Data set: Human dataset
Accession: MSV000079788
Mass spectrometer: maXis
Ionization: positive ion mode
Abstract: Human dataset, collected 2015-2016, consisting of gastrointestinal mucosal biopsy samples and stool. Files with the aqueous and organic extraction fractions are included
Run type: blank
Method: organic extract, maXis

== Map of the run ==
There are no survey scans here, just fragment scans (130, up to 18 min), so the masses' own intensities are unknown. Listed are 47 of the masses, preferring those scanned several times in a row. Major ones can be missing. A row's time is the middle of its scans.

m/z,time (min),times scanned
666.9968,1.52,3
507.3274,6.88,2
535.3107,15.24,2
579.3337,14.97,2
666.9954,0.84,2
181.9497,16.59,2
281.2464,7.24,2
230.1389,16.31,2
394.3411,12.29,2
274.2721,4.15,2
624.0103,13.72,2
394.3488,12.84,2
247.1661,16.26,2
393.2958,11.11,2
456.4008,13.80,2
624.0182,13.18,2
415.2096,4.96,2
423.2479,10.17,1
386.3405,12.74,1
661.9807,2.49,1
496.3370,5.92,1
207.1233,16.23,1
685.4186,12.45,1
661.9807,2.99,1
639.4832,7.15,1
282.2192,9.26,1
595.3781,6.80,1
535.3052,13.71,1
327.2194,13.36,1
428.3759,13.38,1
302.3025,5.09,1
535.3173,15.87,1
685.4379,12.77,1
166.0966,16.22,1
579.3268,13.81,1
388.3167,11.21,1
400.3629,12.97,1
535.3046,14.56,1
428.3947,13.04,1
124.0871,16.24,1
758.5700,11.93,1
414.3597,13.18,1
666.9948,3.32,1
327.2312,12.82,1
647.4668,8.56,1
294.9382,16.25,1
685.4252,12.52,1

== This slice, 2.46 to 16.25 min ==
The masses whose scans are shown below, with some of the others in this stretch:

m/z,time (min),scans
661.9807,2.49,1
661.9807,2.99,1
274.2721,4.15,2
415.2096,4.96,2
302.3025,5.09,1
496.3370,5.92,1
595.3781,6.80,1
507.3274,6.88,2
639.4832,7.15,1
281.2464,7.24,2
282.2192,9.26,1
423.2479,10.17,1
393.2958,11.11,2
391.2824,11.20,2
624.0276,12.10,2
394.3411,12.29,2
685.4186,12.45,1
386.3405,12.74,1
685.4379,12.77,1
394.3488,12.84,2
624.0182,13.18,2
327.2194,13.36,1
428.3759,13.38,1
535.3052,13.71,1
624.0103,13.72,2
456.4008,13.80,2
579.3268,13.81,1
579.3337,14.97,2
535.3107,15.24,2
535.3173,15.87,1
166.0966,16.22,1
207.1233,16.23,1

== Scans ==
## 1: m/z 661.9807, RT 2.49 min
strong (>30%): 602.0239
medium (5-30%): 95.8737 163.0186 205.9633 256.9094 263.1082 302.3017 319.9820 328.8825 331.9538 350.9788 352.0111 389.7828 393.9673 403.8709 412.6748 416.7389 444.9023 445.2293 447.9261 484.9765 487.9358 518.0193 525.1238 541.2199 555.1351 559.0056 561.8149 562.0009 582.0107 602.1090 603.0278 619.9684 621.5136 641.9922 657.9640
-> Neutral losses: C2H2O to 619.9684, HPO3 to 582.0107. No formula scored well. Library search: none.

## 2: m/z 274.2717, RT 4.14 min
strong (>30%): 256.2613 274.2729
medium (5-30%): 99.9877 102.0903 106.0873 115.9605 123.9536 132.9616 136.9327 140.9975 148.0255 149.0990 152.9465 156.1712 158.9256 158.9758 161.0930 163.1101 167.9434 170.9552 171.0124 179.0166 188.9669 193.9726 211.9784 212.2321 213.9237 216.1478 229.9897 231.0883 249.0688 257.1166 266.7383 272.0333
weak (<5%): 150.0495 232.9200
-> Ion formula probably C16H36NO2+.

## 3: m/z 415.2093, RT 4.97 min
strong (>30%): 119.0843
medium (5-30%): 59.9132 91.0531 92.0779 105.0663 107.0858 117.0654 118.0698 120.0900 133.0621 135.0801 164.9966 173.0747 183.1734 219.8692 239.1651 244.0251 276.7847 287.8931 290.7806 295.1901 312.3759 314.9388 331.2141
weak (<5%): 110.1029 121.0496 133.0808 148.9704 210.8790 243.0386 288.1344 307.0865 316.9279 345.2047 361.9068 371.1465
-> Likely formula C24H30O6 ([M+H]+, ion C24H31O6+). (p = 0.81).
Peaks: m/z 91.0531 C7H7+; m/z 107.0858 C8H11+; m/z 119.0843 C9H11+; m/z 121.0496 C4H9O4+; m/z 135.0801 C9H11O+; m/z 183.1734 C12H23O+; m/z 239.1651 C14H23O3+; m/z 295.1901 C17H27O4+; m/z 345.2047 C21H29O4+ (loss of C3H2O2); m/z 371.1465 C21H23O6+ (loss of C3H8)

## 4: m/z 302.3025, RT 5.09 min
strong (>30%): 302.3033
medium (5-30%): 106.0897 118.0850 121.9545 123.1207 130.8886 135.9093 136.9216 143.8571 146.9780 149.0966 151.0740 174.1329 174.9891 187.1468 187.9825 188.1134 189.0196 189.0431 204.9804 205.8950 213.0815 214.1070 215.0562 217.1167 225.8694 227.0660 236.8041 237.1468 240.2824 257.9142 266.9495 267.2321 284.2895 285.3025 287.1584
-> Ion formula probably C18H40NO2+. This scan alone may not settle the call.

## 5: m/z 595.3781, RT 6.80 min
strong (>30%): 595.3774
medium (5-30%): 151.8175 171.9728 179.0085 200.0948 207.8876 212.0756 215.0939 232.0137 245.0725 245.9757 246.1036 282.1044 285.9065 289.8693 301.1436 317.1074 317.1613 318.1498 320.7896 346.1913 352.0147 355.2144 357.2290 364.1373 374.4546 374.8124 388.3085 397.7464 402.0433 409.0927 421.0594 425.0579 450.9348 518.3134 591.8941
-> Ion formula probably C31H56NaO9+. Another ion of the same compound would help confirm this.

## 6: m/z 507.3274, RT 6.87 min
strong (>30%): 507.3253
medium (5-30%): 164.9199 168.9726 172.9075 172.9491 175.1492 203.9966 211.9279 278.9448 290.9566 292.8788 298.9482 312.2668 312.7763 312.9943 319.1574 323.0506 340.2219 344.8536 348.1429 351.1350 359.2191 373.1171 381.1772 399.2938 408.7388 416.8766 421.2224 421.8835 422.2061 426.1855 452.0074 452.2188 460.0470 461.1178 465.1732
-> Ion formula probably C27H48NaO7+. Another ion of the same compound would help confirm this. Some main peaks are unassigned, so the spectrum may be mixed.

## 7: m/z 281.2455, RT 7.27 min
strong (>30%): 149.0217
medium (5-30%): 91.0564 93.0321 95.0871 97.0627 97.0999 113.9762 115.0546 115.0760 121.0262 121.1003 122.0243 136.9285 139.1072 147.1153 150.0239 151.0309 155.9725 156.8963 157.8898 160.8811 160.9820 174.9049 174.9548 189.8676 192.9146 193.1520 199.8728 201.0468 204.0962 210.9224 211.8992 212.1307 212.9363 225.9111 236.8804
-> Ion formula probably C18H33O2+. This scan alone may not settle the call. Some main peaks are unassigned, so the spectrum may be mixed.

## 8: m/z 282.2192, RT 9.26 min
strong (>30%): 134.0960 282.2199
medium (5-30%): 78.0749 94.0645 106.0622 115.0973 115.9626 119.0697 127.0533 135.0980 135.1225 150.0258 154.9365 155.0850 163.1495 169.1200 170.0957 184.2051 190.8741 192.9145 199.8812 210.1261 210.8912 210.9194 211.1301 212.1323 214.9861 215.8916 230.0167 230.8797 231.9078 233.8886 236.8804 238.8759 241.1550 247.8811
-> Likely formula C20H27N ([M+H]+, ion C20H28N+). This scan alone may not settle the call. (p = 0.83).
Peaks: m/z 94.0645 C6H8N+; m/z 127.0533 C10H7+; m/z 134.0960 C9H12N+; m/z 155.0850 C12H11+; m/z 170.0957 C12H12N+; m/z 210.1261 C15H16N+ (loss of C5H12); m/z 282.2199 precursor
Candidates for C20H27N [M+H]+, with the chance of each: 0.36 DBDPA, CC(C)(C)c1ccc(Nc2ccc(C(C)(C)C)cc2)cc1; 0.24 N-phenyl-4-(2,4,4-trimethylpentan-2-yl)aniline, CC(C)(C)CC(C)(C)c1ccc(Nc2ccccc2)cc1; 0.40 not listed

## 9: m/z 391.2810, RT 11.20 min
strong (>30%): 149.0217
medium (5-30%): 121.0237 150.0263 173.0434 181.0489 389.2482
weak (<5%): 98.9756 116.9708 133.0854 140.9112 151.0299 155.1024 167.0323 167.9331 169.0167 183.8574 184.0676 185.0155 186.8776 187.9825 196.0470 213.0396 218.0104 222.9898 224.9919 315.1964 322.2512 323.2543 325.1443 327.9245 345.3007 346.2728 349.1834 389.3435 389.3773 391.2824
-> Composition C24H39O4+; not identified further. (p = 0.97). Class: Benzene and substituted derivatives. This scan alone may not settle the call.
Peaks: m/z 149.0217 C8H5O3+; m/z 167.0323 C8H7O4+; m/z 181.0489 C9H9O4+; m/z 391.2824 precursor

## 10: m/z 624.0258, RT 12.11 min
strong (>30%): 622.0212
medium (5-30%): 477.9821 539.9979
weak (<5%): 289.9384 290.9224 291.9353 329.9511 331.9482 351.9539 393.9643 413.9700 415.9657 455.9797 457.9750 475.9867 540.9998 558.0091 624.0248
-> Likely inorganic or metal-containing ion. (p = 0.80)

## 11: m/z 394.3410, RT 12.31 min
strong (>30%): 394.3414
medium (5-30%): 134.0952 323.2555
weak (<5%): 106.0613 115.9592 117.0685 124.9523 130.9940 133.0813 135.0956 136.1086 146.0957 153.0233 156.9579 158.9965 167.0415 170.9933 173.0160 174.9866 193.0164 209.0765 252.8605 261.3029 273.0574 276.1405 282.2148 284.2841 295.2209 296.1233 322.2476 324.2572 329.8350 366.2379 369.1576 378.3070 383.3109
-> Tentative formulas, best first: C23H44N3O2+, score 0.22. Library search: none.

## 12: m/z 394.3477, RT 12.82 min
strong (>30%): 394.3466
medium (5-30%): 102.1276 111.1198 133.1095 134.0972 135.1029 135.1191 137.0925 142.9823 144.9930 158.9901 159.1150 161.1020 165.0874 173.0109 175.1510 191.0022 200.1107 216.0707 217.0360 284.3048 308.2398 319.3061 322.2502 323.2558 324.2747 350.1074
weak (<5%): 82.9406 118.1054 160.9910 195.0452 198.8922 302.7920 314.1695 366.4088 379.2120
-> Ion formula probably C28H44N+. This spectrum alone may not be enough to confirm it.

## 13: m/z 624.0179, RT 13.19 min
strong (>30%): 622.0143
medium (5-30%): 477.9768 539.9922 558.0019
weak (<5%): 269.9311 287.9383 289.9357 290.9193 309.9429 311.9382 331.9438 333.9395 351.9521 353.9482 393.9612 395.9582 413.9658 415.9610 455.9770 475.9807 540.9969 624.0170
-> Likely inorganic or metal-containing ion. (p = 0.80)

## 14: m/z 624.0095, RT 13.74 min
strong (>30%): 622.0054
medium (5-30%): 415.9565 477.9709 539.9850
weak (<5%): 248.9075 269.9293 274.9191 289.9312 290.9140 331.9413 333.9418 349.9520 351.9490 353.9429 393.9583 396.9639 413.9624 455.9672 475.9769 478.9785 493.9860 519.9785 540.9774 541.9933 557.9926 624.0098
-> Likely inorganic or metal-containing ion. (p = 0.80)

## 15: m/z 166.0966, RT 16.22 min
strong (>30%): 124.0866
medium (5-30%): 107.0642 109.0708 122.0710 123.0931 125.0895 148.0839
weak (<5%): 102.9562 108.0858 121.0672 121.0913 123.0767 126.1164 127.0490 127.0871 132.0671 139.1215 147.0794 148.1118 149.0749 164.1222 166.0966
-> Likely formula C8H11N3O ([M+H]+, ion C8H12N3O+). This scan alone may not settle the call. (p = 0.89).
Peaks: m/z 122.0710 C6H8N3+ (loss of C2H4O); m/z 124.0866 C6H10N3+ (loss of C2H2O); m/z 127.0871 C6H11N2O+ (loss of C2HN); m/z 166.0966 precursor

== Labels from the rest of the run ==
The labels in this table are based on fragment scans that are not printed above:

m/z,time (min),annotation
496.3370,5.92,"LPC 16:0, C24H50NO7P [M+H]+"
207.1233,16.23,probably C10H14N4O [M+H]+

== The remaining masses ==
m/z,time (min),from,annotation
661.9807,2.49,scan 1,unlabelled
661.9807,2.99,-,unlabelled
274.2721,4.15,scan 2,tentatively C16H36NO2+
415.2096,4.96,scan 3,probably C24H30O6 [M+H]+
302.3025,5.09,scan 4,tentatively C18H40NO2+
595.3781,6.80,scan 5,tentatively C31H56NaO9+
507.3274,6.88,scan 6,tentatively C27H48NaO7+ (the spectrum may be mixed)
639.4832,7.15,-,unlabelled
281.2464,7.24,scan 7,tentatively C18H33O2+ (the spectrum may be mixed)
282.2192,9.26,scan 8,probably C20H27N [M+H]+
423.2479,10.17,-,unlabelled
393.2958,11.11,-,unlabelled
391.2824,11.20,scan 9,probably C24H39O4+
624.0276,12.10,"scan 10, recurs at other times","probably an inorganic or metal-containing ion (perhaps background, or a peak's tail)"
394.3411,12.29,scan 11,unlabelled
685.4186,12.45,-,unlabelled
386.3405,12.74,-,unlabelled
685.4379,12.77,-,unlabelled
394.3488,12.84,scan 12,tentatively C28H44N+
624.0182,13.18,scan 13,probably an inorganic or metal-containing ion
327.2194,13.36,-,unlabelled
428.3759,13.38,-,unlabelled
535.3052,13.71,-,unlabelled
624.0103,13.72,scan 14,probably an inorganic or metal-containing ion
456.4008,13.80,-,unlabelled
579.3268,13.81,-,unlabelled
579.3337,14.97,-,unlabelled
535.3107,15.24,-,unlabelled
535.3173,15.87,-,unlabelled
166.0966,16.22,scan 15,probably C8H11N3O [M+H]+